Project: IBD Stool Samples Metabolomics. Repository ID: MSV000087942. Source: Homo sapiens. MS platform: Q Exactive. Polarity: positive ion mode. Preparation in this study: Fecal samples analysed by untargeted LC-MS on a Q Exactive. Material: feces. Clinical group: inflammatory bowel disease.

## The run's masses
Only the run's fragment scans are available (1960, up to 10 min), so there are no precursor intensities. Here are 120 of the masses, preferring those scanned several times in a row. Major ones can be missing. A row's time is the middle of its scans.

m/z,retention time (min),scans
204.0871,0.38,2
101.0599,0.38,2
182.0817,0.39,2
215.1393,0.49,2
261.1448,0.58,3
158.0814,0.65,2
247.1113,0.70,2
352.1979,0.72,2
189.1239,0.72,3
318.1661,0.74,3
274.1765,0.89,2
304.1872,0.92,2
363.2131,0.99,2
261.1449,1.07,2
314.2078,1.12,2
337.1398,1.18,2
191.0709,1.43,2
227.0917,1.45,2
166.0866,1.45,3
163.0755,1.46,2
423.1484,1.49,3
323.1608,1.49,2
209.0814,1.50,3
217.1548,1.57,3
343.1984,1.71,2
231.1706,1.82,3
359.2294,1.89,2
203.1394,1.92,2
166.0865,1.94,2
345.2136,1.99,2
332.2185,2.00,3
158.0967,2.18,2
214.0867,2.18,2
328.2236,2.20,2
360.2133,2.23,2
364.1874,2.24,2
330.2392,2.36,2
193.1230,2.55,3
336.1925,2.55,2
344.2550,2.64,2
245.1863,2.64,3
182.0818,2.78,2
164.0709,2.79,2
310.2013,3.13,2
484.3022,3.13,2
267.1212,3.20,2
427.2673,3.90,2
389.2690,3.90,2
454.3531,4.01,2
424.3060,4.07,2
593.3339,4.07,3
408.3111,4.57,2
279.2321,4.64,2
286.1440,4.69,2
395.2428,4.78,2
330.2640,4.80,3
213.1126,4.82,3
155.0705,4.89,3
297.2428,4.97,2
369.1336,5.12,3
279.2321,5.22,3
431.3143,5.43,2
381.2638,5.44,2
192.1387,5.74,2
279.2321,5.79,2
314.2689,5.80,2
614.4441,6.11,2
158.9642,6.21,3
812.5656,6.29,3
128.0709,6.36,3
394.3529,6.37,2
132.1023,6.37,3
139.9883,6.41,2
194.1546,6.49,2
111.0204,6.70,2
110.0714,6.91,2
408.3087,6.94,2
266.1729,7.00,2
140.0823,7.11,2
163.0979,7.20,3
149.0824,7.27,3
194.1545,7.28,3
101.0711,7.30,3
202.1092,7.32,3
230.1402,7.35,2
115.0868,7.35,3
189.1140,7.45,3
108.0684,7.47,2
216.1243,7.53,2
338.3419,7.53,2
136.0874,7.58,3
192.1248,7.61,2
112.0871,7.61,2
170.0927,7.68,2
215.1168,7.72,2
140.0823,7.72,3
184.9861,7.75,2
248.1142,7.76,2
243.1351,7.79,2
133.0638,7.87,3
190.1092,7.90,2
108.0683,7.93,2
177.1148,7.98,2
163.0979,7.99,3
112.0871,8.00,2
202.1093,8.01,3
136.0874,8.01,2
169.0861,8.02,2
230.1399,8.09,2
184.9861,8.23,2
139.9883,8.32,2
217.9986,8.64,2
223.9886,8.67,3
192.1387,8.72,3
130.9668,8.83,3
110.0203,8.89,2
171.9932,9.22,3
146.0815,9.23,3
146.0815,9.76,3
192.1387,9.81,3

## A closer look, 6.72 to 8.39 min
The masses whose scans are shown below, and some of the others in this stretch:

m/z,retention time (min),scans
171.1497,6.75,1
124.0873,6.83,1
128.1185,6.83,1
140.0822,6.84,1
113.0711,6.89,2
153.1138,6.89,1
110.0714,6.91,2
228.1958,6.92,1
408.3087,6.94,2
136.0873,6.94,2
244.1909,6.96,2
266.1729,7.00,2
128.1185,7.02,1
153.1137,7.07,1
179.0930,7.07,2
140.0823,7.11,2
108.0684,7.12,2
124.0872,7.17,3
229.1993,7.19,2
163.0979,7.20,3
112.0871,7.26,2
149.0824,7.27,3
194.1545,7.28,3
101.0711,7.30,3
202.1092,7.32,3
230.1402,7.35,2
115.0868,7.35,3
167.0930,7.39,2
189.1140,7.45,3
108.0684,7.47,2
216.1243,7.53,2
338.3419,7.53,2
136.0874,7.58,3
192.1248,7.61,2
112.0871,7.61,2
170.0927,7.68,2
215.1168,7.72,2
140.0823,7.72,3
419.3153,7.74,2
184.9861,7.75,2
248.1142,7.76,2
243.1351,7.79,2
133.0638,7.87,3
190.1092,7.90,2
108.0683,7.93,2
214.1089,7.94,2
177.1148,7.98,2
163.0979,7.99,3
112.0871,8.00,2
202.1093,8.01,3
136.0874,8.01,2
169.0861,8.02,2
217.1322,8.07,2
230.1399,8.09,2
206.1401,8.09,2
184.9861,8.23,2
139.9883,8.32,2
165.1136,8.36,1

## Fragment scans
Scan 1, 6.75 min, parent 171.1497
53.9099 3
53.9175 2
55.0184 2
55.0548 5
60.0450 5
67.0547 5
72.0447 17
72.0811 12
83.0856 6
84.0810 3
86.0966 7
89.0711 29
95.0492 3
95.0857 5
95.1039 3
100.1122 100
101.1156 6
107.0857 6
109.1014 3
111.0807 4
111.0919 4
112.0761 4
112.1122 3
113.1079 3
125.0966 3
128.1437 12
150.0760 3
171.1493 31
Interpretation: Likely formula C9H18N2O ([M+H]+, ion C9H19N2O+). Confidence 0.92.
Structure candidates for C9H18N2O [M+H]+, most likely first:
3-amino-N-cyclohexylpropanamide, NCCC(=O)NC1CCCCC1 0.04
1-Cyclohexyl-3-ethylurea, CCNC(=O)NC1CCCCC1 0.04
2-amino-N-cyclohexylpropanamide, CC(N)C(=O)NC1CCCCC1 0.03
none of these 0.89
Annotated peaks:
171.1493 C9H19N2O+ (precursor)
128.1437 C8H18N+ (loss of HNCO)
112.0761 C6H10NO+ (loss of C3H9N)
107.0857 C8H11+
100.1122 C6H14N+ (loss of C3H5NO)
95.0857 C7H11+ (loss of C2H8N2O)
89.0711 C3H9N2O+ (loss of C6H10)
86.0966 C5H12N+ (loss of C4H7NO)
83.0856 C6H11+ (loss of C3H8N2O)
72.0811 C4H10N+ (loss of C5H9NO)
72.0447 C3H6NO+ (loss of C6H13N)
67.0547 C5H7+
60.0450 C2H6NO+
55.0548 C4H7+

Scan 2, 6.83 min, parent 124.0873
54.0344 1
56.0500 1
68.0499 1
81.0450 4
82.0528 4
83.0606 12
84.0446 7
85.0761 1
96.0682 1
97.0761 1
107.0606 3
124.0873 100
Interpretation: Ion formula C6H10N3+; adduct and structure open. Confidence 1.00.
Annotated peaks:
124.0873 C6H10N3+ (precursor)
107.0606 C6H7N2+ (loss of NH3)
97.0761 C5H9N2+ (loss of HCN)
85.0761 C4H9N2+ (loss of C2HN)
83.0606 C4H7N2+ (loss of C2H3N)
81.0450 C4H5N2+ (loss of C2H5N)
68.0499 C4H6N+ (loss of C2H4N2)
56.0500 C3H6N+ (loss of C3H4N2)
54.0344 C3H4N+ (loss of C3H6N2)

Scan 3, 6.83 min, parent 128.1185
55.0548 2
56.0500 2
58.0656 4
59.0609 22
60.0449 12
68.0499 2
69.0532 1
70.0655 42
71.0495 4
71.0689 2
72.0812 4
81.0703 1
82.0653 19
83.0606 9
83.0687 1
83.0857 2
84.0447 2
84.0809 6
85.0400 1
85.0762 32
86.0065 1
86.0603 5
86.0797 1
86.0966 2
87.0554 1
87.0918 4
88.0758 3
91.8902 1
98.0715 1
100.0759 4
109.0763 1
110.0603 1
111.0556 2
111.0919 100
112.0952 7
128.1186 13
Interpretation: Ion formula C6H14N3+; adduct and structure open. Confidence 1.00.
Structure candidates for C6H13N3 [M+H]+, most likely first:
2-(2-methyl-4,5-dihydroimidazol-1-yl)ethanamine, CC1=NCCN1CCN 0.10
none of these 0.90
Annotated peaks:
128.1186 C6H14N3+ (precursor)
111.0919 C6H11N2+ (loss of NH3)
87.0918 C4H11N2+ (loss of C2H3N)
85.0762 C4H9N2+ (loss of C2H5N)
84.0809 C5H10N+ (loss of CH4N2)
83.0606 C4H7N2+ (loss of C2H7N)
82.0653 C5H8N+ (loss of CH6N2)
70.0655 C4H8N+ (loss of C2H6N2)
59.0609 C2H7N2+ (loss of C4H7N)

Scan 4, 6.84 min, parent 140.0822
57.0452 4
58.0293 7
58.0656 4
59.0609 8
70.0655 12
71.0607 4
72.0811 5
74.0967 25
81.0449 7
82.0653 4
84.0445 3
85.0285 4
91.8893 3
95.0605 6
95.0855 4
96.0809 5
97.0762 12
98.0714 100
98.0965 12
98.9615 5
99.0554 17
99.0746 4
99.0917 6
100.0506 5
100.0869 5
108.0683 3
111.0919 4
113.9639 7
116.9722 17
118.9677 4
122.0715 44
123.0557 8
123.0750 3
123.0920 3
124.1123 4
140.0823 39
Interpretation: Likely formula C6H9N3O ([M+H]+, ion C6H10N3O+). Confidence 0.91.
Annotated peaks:
140.0823 C6H10N3O+ (precursor)
123.0557 C6H7N2O+ (loss of NH3)
122.0715 C6H8N3+ (loss of H2O)
100.0506 C3H6N3O+ (loss of C3H4)
99.0554 C4H7N2O+ (loss of C2H3N)
98.0714 C4H8N3+ (loss of C2H2O)
97.0762 C5H9N2+ (loss of HNCO)
95.0605 C5H7N2+ (loss of CH3NO)
82.0653 C5H8N+ (loss of CH2N2O)
81.0449 C4H5N2+ (loss of C2H5NO)
72.0811 C4H10N+ (loss of C2N2O)
71.0607 C3H7N2+ (loss of C3H3NO)
70.0655 C4H8N+ (loss of C2H2N2O)
59.0609 C2H7N2+ (loss of C4H3NO)
58.0293 C2H4NO+ (loss of C4H6N2)

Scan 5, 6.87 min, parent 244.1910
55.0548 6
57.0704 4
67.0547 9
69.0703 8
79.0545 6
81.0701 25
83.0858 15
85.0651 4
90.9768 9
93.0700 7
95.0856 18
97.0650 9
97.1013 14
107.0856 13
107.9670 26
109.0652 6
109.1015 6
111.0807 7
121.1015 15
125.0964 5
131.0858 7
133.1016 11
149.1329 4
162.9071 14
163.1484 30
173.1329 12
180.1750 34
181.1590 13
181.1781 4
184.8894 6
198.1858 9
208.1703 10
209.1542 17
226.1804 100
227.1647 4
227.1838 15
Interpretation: Ion formula C13H26NO3+; adduct and structure open. Confidence 1.00. Likely class: Fatty Acyls.
Annotated peaks:
226.1804 C13H24NO2+ (loss of H2O)
209.1542 C13H21O2+ (loss of H2O + NH3)
208.1703 C13H22NO+ (loss of 2 H2O)
198.1858 C12H24NO+ (loss of CH2O2)
181.1590 C12H21O+ (loss of CH5NO2)
180.1750 C12H22N+ (loss of CH2O2 + H2O)
173.1329 C13H17+
163.1484 C12H19+
133.1016 C10H13+
131.0858 C10H11+
125.0964 C8H13O+
121.1015 C9H13+
111.0807 C7H11O+
109.1015 C8H13+
109.0652 C7H9O+
107.0856 C8H11+
97.1013 C7H13+
97.0650 C6H9O+
95.0856 C7H11+
93.0700 C7H9+
83.0858 C6H11+
81.0701 C6H9+
79.0545 C6H7+
69.0703 C5H9+
67.0547 C5H7+
55.0548 C4H7+

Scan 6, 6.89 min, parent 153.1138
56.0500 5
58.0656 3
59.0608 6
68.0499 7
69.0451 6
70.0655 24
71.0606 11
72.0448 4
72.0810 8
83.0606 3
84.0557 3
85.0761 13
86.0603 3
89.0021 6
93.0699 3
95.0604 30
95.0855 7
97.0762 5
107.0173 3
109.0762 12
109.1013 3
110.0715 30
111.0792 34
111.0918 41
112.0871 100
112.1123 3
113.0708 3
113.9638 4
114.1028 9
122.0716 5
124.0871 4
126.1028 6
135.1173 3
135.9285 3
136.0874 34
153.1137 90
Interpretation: Ion formula C7H13N4+; adduct and structure open. Confidence 1.00.
Annotated peaks:
153.1137 C7H13N4+ (precursor)
136.0874 C7H10N3+ (loss of NH3)
126.1028 C6H12N3+ (loss of HCN)
124.0871 C6H10N3+ (loss of CH3N)
122.0716 C6H8N3+ (loss of CH5N)
114.1028 C5H12N3+ (loss of C2HN)
112.0871 C5H10N3+ (loss of C2H3N)
111.0918 C6H11N2+ (loss of CH2N2)
110.0715 C5H8N3+ (loss of C2H5N)
109.0762 C6H9N2+ (loss of CH4N2)
97.0762 C5H9N2+ (loss of C2H4N2)
95.0604 C5H7N2+ (loss of C2H6N2)
85.0761 C4H9N2+ (loss of C3H4N2)
72.0810 C4H10N+ (loss of C3H3N3)
71.0606 C3H7N2+ (loss of C4H6N2)
70.0655 C4H8N+ (loss of C3H5N3)
69.0451 C3H5N2+ (loss of C4H8N2)
68.0499 C4H6N+ (loss of C3H7N3)
59.0608 C2H7N2+ (loss of C5H6N2)
56.0500 C3H6N+ (loss of C4H7N3)

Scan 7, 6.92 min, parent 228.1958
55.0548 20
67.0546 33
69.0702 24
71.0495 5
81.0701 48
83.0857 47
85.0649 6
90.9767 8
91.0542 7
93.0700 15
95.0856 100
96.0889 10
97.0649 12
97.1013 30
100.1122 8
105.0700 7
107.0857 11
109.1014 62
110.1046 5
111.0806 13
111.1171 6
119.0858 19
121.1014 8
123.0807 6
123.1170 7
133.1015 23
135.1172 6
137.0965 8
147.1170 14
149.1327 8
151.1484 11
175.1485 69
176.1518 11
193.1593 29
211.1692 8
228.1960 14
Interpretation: Ion formula C13H26NO2+; adduct and structure open. Confidence 1.00. Likely class: Fatty Acyls.
Annotated peaks:
228.1960 C13H26NO2+ (precursor)
211.1692 C13H23O2+ (loss of NH3)
193.1593 C13H21O+ (loss of H2O + NH3)
175.1485 C13H19+ (loss of 2 H2O + NH3)
151.1484 C11H19+ (loss of C2H7NO2)
149.1327 C11H17+
147.1170 C11H15+
135.1172 C10H15+
133.1015 C10H13+
123.1170 C9H15+
123.0807 C8H11O+
121.1014 C9H13+
119.0858 C9H11+
111.1171 C8H15+
111.0806 C7H11O+
109.1014 C8H13+
107.0857 C8H11+
105.0700 C8H9+
100.1122 C6H14N+
97.1013 C7H13+
97.0649 C6H9O+
95.0856 C7H11+
93.0700 C7H9+
91.0542 C7H7+
85.0649 C5H9O+
83.0857 C6H11+
81.0701 C6H9+
71.0495 C4H7O+
69.0702 C5H9+
67.0546 C5H7+
55.0548 C4H7+

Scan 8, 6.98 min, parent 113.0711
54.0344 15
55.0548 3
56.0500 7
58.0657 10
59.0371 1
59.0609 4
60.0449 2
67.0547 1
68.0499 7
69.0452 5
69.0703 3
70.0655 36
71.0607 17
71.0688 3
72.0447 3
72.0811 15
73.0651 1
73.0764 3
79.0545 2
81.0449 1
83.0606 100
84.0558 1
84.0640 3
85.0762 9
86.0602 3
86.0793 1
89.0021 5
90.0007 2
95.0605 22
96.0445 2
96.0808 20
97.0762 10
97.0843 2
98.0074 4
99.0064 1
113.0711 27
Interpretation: Likely formula C5H8N2O ([M+H]+, ion C5H9N2O+). Confidence 0.77.
Annotated peaks:
113.0711 C5H9N2O+ (precursor)
95.0605 C5H7N2+ (loss of H2O)
85.0762 C4H9N2+ (loss of CO)
83.0606 C4H7N2+ (loss of CH2O)
71.0607 C3H7N2+ (loss of C2H2O)
70.0655 C4H8N+ (loss of HNCO)
69.0452 C3H5N2+ (loss of C2H4O)
68.0499 C4H6N+ (loss of CH3NO)
59.0609 C2H7N2+ (loss of C3H2O)
58.0657 C3H8N+ (loss of C2HNO)
56.0500 C3H6N+ (loss of C2H3NO)
54.0344 C3H4N+ (loss of C2H5NO)

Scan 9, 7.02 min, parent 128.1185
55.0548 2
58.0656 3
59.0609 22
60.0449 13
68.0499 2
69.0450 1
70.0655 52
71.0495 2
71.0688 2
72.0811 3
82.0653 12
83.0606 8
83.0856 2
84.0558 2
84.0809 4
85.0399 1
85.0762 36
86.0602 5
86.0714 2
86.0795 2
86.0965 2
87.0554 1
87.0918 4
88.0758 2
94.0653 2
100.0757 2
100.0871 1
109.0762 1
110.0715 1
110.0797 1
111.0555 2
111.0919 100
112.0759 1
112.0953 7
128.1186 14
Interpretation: Ion formula C6H14N3+; adduct and structure open. Confidence 1.00.
Structure candidates for C6H13N3 [M+H]+, most likely first:
2-(2-methyl-4,5-dihydroimidazol-1-yl)ethanamine, CC1=NCCN1CCN 0.10
none of these 0.90
Annotated peaks:
128.1186 C6H14N3+ (precursor)
111.0919 C6H11N2+ (loss of NH3)
85.0762 C4H9N2+ (loss of C2H5N)
84.0809 C5H10N+ (loss of CH4N2)
83.0606 C4H7N2+ (loss of C2H7N)
82.0653 C5H8N+ (loss of CH6N2)
70.0655 C4H8N+ (loss of C2H6N2)
59.0609 C2H7N2+ (loss of C4H7N)

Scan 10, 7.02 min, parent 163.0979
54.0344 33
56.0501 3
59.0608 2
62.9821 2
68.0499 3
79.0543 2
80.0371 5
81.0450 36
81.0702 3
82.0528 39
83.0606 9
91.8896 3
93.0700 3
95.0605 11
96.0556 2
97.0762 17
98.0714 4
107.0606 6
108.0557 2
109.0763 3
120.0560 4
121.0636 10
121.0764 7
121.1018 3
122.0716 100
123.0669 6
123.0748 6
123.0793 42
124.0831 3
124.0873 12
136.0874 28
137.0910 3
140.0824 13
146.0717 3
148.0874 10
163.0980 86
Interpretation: Ion formula C8H11N4+; adduct and structure open. Confidence 1.00.
Annotated peaks:
163.0980 C8H11N4+ (precursor)
136.0874 C7H10N3+ (loss of HCN)
124.0873 C6H10N3+ (loss of C2HN)
123.0793 C6H9N3+•
123.0669 C5H7N4+ (loss of C3H4)
122.0716 C6H8N3+ (loss of C2H3N)
121.0764 C7H9N2+ (loss of CH2N2)
120.0560 C6H6N3+ (loss of C2H5N)
107.0606 C6H7N2+ (loss of C2H4N2)
97.0762 C5H9N2+ (loss of C3H2N2)
95.0605 C5H7N2+ (loss of C3H4N2)
83.0606 C4H7N2+ (loss of C4H4N2)
81.0450 C4H5N2+ (loss of C4H6N2)
54.0344 C3H4N+

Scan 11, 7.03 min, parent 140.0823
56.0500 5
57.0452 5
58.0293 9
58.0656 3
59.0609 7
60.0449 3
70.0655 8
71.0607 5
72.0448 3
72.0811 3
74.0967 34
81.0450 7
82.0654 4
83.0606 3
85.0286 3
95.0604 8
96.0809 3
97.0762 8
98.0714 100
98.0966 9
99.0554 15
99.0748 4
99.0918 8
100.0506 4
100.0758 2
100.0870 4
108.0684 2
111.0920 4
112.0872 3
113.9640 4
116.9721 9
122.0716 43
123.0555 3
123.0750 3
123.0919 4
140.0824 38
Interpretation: Likely formula C6H9N3O ([M+H]+, ion C6H10N3O+). Confidence 0.91.
Annotated peaks:
140.0824 C6H10N3O+ (precursor)
122.0716 C6H8N3+ (loss of H2O)
100.0506 C3H6N3O+ (loss of C3H4)
99.0554 C4H7N2O+ (loss of C2H3N)
98.0714 C4H8N3+ (loss of C2H2O)
97.0762 C5H9N2+ (loss of HNCO)
95.0604 C5H7N2+ (loss of CH3NO)
82.0654 C5H8N+ (loss of CH2N2O)
81.0450 C4H5N2+ (loss of C2H5NO)
71.0607 C3H7N2+ (loss of C3H3NO)
70.0655 C4H8N+ (loss of C2H2N2O)
59.0609 C2H7N2+ (loss of C4H3NO)
58.0293 C2H4NO+ (loss of C4H6N2)
57.0452 C2H5N2+ (loss of C4H5NO)
56.0500 C3H6N+ (loss of C3H4N2O)

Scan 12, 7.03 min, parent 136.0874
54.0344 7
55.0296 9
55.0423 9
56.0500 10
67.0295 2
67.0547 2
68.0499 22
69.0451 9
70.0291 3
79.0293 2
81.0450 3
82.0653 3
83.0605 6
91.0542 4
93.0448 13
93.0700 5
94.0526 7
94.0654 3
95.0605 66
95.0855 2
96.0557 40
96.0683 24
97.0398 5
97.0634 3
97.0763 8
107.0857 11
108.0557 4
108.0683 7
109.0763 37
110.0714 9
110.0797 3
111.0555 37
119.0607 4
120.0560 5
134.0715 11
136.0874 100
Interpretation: Ion formula C7H10N3+; adduct and structure open. Confidence 0.94.
Annotated peaks:
136.0874 C7H10N3+ (precursor)
120.0560 C6H6N3+ (loss of CH4)
119.0607 C7H7N2+ (loss of NH3)
110.0714 C5H8N3+ (loss of C2H2)
109.0763 C6H9N2+ (loss of HCN)
108.0683 C6H8N2+•
108.0557 C5H6N3+ (loss of C2H4)
97.0763 C5H9N2+ (loss of C2HN)
96.0557 C4H6N3+ (loss of C3H4)
95.0605 C5H7N2+ (loss of C2H3N)
94.0654 C6H8N+ (loss of CH2N2)
94.0526 C5H6N2+•
93.0448 C5H5N2+ (loss of C2H5N)
83.0605 C4H7N2+ (loss of C3H3N)
82.0653 C5H8N+ (loss of C2H2N2)
81.0450 C4H5N2+ (loss of C3H5N)
69.0451 C3H5N2+ (loss of C4H5N)
68.0499 C4H6N+ (loss of C3H4N2)
56.0500 C3H6N+ (loss of C4H4N2)
55.0296 C2H3N2+ (loss of C5H7N)
54.0344 C3H4N+ (loss of C4H6N2)

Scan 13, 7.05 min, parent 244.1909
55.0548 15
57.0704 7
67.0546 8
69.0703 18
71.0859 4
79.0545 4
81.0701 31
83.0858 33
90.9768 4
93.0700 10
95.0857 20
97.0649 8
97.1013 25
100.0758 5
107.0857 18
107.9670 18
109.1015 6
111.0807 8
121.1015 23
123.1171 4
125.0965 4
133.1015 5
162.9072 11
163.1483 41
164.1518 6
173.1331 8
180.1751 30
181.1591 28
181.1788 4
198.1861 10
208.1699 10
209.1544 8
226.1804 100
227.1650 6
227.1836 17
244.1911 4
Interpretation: Likely formula C13H25NO3 ([M+H]+, ion C13H26NO3+). Confidence 0.95. Likely class: Fatty Acyls.
Structure candidates for C13H25NO3 [M+H]+, most likely first:
13-amino-13-oxotridecanoic acid, NC(=O)CCCCCCCCCCCC(=O)O (in silico) 0.21
none of these 0.79
Annotated peaks:
244.1911 C13H26NO3+ (precursor)
227.1650 C13H23O3+ (loss of NH3)
226.1804 C13H24NO2+ (loss of H2O)
209.1544 C13H21O2+ (loss of H2O + NH3)
208.1699 C13H22NO+ (loss of 2 H2O)
198.1861 C12H24NO+ (loss of CH2O2)
181.1591 C12H21O+ (loss of CH5NO2)
180.1751 C12H22N+ (loss of CH2O2 + H2O)
173.1331 C13H17+
163.1483 C12H19+
133.1015 C10H13+
125.0965 C8H13O+
123.1171 C9H15+
121.1015 C9H13+
111.0807 C7H11O+
109.1015 C8H13+
107.0857 C8H11+
100.0758 C5H10NO+
97.1013 C7H13+
97.0649 C6H9O+
95.0857 C7H11+
93.0700 C7H9+
83.0858 C6H11+
81.0701 C6H9+
71.0859 C5H11+
69.0703 C5H9+
67.0546 C5H7+
57.0704 C4H9+
55.0548 C4H7+

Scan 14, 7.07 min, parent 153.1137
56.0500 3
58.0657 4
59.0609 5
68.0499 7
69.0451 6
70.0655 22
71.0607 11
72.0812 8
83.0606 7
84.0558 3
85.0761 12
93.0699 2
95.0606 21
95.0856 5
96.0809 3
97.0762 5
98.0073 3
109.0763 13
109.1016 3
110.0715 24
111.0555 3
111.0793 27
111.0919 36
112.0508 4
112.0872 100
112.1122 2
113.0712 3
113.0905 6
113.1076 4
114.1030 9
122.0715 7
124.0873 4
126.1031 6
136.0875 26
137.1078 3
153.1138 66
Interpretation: Ion formula C7H13N4+; adduct and structure open. Confidence 1.00.
Annotated peaks:
153.1138 C7H13N4+ (precursor)
136.0875 C7H10N3+ (loss of NH3)
126.1031 C6H12N3+ (loss of HCN)
122.0715 C6H8N3+ (loss of CH5N)
114.1030 C5H12N3+ (loss of C2HN)
113.1076 C6H13N2+ (loss of CN2)
112.0872 C5H10N3+ (loss of C2H3N)
111.0919 C6H11N2+ (loss of CH2N2)
110.0715 C5H8N3+ (loss of C2H5N)
109.0763 C6H9N2+ (loss of CH4N2)
97.0762 C5H9N2+ (loss of C2H4N2)
95.0606 C5H7N2+ (loss of C2H6N2)
85.0761 C4H9N2+ (loss of C3H4N2)
83.0606 C4H7N2+ (loss of C3H6N2)
72.0812 C4H10N+ (loss of C3H3N3)
71.0607 C3H7N2+ (loss of C4H6N2)
70.0655 C4H8N+ (loss of C3H5N3)
69.0451 C3H5N2+ (loss of C4H8N2)
68.0499 C4H6N+ (loss of C3H7N3)
59.0609 C2H7N2+ (loss of C5H6N2)
58.0657 C3H8N+ (loss of C4H5N3)

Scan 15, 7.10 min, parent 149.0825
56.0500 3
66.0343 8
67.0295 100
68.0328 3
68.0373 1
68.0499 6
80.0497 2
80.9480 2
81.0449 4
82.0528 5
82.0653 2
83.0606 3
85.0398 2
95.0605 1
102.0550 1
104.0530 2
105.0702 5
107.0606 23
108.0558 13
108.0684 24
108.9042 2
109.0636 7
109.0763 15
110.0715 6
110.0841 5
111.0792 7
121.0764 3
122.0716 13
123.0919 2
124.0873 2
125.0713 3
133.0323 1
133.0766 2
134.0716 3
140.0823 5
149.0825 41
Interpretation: Ion formula C7H9N4+; adduct and structure open. Confidence 1.00.
Annotated peaks:
149.0825 C7H9N4+ (precursor)
122.0716 C6H8N3+ (loss of HCN)
110.0715 C5H8N3+ (loss of C2HN)
109.0763 C6H9N2+ (loss of CN2)
108.0684 C6H8N2+•
108.0558 C5H6N3+ (loss of C2H3N)
107.0606 C6H7N2+ (loss of CH2N2)
81.0449 C4H5N2+ (loss of C3H4N2)
68.0499 C4H6N+ (loss of C3H3N3)
67.0295 C3H3N2+ (loss of C4H6N2)
66.0343 C4H4N+ (loss of C3H5N3)

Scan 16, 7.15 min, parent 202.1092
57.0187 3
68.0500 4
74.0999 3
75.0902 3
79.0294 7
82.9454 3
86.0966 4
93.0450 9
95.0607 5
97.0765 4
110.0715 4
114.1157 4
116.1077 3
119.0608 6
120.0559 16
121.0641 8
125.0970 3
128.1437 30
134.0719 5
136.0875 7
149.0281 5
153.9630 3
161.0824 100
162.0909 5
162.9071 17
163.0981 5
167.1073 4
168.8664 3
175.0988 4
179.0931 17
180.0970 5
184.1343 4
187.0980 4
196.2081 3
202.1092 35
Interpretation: Ion formula C10H12N5+; adduct and structure open. Confidence 0.98.
Annotated peaks:
202.1092 C10H12N5+ (precursor)
175.0988 C9H11N4+ (loss of HCN)
163.0981 C8H11N4+ (loss of C2HN)
161.0824 C8H9N4+ (loss of C2H3N)
136.0875 C7H10N3+ (loss of C3H2N2)
134.0719 C7H8N3+ (loss of C3H4N2)
120.0559 C6H6N3+ (loss of C4H6N2)
119.0608 C7H7N2+ (loss of C3H5N3)
95.0607 C5H7N2+
93.0450 C5H5N2+
79.0294 C4H3N2+
68.0500 C4H6N+

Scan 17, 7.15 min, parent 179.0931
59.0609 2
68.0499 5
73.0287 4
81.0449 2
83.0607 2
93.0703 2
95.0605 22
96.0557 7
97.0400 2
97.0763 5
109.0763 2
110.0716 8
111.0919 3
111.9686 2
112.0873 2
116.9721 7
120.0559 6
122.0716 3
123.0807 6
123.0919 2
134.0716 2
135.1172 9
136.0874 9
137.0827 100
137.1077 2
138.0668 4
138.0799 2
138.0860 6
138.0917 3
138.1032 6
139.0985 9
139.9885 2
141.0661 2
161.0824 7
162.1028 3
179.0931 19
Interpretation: Ion formula C8H11N4O+; adduct and structure open. Confidence 0.96.
Annotated peaks:
179.0931 C8H11N4O+ (precursor)
161.0824 C8H9N4+ (loss of H2O)
138.0668 C6H8N3O+ (loss of C2H3N)
137.0827 C6H9N4+ (loss of C2H2O)
136.0874 C7H10N3+ (loss of HNCO)
120.0559 C6H6N3+ (loss of C2H5NO)
110.0716 C5H8N3+ (loss of C3H3NO)
97.0763 C5H9N2+ (loss of C3H2N2O)
96.0557 C4H6N3+ (loss of C4H5NO)
95.0605 C5H7N2+ (loss of C3H4N2O)
68.0499 C4H6N+

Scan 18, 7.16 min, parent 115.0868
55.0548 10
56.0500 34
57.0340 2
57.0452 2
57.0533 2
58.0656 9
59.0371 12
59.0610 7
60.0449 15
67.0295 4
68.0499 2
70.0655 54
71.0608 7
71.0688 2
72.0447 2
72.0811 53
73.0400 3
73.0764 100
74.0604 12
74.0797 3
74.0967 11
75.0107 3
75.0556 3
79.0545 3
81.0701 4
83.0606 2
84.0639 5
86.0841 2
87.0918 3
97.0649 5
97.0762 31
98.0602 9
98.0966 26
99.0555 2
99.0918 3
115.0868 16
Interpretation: Likely formula C5H10N2O ([M+H]+, ion C5H11N2O+). Confidence 0.90.
Annotated peaks:
115.0868 C5H11N2O+ (precursor)
98.0602 C5H8NO+ (loss of NH3)
97.0762 C5H9N2+ (loss of H2O)
74.0604 C3H8NO+ (loss of C2H3N)
73.0764 C3H9N2+ (loss of C2H2O)
72.0811 C4H10N+ (loss of HNCO)
71.0608 C3H7N2+ (loss of C2H4O)
70.0655 C4H8N+ (loss of CH3NO)
60.0449 C2H6NO+ (loss of C3H5N)
59.0610 C2H7N2+ (loss of C3H4O)
58.0656 C3H8N+ (loss of C2H3NO)
56.0500 C3H6N+ (loss of C2H5NO)
55.0548 C4H7+ (loss of CH4N2O)

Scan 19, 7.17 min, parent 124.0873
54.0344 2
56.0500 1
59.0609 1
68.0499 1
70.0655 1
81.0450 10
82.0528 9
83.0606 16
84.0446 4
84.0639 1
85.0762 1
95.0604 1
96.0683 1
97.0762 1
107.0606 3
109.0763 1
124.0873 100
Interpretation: Ion formula C6H10N3+; adduct and structure open. Confidence 1.00.
Annotated peaks:
124.0873 C6H10N3+ (precursor)
107.0606 C6H7N2+ (loss of NH3)
97.0762 C5H9N2+ (loss of HCN)
95.0604 C5H7N2+ (loss of CH3N)
85.0762 C4H9N2+ (loss of C2HN)
83.0606 C4H7N2+ (loss of C2H3N)
81.0450 C4H5N2+ (loss of C2H5N)
68.0499 C4H6N+ (loss of C2H4N2)
59.0609 C2H7N2+ (loss of C4H3N)
56.0500 C3H6N+ (loss of C3H4N2)
54.0344 C3H4N+ (loss of C3H6N2)

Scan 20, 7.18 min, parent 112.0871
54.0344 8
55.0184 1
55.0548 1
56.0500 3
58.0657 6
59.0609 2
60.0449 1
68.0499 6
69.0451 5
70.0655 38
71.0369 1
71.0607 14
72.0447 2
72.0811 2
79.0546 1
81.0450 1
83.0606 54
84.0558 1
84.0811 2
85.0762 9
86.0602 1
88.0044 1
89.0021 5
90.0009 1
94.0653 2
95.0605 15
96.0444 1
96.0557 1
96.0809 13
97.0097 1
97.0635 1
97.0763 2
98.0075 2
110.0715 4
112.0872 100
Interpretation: Ion formula C5H10N3+; adduct and structure open. Confidence 1.00.
Annotated peaks:
112.0872 C5H10N3+ (precursor)
95.0605 C5H7N2+ (loss of NH3)
85.0762 C4H9N2+ (loss of HCN)
83.0606 C4H7N2+ (loss of CH3N)
72.0811 C4H10N+ (loss of CN2)
71.0607 C3H7N2+ (loss of C2H3N)
70.0655 C4H8N+ (loss of CH2N2)
69.0451 C3H5N2+ (loss of C2H5N)
68.0499 C4H6N+ (loss of CH4N2)
58.0657 C3H8N+ (loss of C2H2N2)
56.0500 C3H6N+ (loss of C2H4N2)
54.0344 C3H4N+ (loss of C2H6N2)

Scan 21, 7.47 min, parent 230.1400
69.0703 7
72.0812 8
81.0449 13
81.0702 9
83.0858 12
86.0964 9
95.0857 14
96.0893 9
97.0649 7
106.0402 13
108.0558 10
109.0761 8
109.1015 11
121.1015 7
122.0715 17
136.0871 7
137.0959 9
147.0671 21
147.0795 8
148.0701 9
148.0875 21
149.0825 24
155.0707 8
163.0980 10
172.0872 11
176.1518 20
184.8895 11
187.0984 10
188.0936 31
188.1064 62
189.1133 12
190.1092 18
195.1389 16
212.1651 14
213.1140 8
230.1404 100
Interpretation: Ion formula C12H16N5+; adduct and structure open. Another ion of the same compound would help confirm this. Confidence 0.93.
Annotated peaks:
230.1404 C12H16N5+ (precursor)
213.1140 C12H13N4+ (loss of NH3)
189.1133 C10H13N4+ (loss of C2H3N)
188.1064 C10H12N4+•
188.0936 C9H10N5+ (loss of C3H6)
187.0984 C10H11N4+ (loss of C2H5N)
172.0872 C10H10N3+ (loss of C2H6N2)
163.0980 C8H11N4+ (loss of C4H5N)
149.0825 C7H9N4+ (loss of C5H7N)
148.0875 C8H10N3+ (loss of C4H6N2)
147.0795 C8H9N3+•
147.0671 C7H7N4+ (loss of C5H9N)
137.0959 C7H11N3+•
136.0871 C7H10N3+ (loss of C5H6N2)
122.0715 C6H8N3+
121.1015 C9H13+
109.1015 C8H13+
109.0761 C6H9N2+
108.0558 C5H6N3+
106.0402 C5H4N3+
95.0857 C7H11+
86.0964 C5H12N+
83.0858 C6H11+
81.0702 C6H9+
81.0449 C4H5N2+
72.0812 C4H10N+
69.0703 C5H9+

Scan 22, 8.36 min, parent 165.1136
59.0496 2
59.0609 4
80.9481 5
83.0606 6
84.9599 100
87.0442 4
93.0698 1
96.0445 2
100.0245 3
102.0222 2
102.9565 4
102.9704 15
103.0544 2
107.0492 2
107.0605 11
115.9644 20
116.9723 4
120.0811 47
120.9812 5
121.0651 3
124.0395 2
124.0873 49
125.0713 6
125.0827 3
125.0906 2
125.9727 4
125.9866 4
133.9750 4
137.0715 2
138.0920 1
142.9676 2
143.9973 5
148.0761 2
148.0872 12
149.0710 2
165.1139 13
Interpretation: Ion formula probably C8H13N4+. Much of the strong signal is not assigned to this ion.

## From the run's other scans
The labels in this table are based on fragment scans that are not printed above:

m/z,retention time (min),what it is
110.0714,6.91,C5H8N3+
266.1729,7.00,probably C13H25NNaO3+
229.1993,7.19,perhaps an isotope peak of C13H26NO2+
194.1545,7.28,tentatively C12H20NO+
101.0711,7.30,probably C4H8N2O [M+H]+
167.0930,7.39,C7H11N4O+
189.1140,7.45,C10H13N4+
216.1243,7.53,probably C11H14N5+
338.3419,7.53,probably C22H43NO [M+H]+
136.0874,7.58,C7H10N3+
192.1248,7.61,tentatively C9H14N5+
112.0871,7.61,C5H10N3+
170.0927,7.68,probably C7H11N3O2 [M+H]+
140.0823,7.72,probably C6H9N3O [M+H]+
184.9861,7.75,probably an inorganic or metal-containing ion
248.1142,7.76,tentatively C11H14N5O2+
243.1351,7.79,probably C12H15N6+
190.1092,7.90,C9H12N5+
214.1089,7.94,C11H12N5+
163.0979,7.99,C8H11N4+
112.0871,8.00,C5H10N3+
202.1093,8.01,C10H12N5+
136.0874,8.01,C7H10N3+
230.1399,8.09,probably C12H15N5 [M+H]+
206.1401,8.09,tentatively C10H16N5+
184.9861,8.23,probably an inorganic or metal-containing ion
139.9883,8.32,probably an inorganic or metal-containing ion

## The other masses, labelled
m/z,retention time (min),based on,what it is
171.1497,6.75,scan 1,probably C9H18N2O [M+H]+
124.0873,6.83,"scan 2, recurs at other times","C6H10N3+ (perhaps background, or a peak's tail)"
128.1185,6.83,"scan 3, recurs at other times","C6H14N3+ (perhaps background, or a peak's tail)"
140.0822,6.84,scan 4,probably C6H9N3O [M+H]+
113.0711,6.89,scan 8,probably C5H8N2O [M+H]+
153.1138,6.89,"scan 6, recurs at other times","C7H13N4+ (perhaps background, or a peak's tail)"
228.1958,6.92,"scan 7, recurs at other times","C13H26NO2+ (perhaps background, or a peak's tail)"
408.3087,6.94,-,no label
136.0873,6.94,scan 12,C7H10N3+
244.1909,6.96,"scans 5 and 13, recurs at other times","probably C13H25NO3 [M+H]+ (perhaps background, or a peak's tail)"
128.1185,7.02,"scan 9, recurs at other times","C6H14N3+ (perhaps background, or a peak's tail)"
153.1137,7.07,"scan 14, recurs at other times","C7H13N4+ (perhaps background, or a peak's tail)"
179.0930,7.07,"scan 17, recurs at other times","C8H11N4O+ (perhaps background, or a peak's tail)"
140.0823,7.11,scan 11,probably C6H9N3O [M+H]+
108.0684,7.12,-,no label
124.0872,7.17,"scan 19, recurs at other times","C6H10N3+ (perhaps background, or a peak's tail)"
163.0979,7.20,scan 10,C8H11N4+
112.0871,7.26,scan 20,C5H10N3+
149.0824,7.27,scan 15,C7H9N4+
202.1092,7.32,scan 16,C10H12N5+
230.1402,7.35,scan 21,probably C12H16N5+
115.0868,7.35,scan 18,probably C5H10N2O [M+H]+
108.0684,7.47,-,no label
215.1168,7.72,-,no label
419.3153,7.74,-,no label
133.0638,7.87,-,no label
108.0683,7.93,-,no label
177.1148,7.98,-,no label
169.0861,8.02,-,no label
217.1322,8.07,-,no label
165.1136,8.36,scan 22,tentatively C8H13N4+ (the spectrum may be mixed)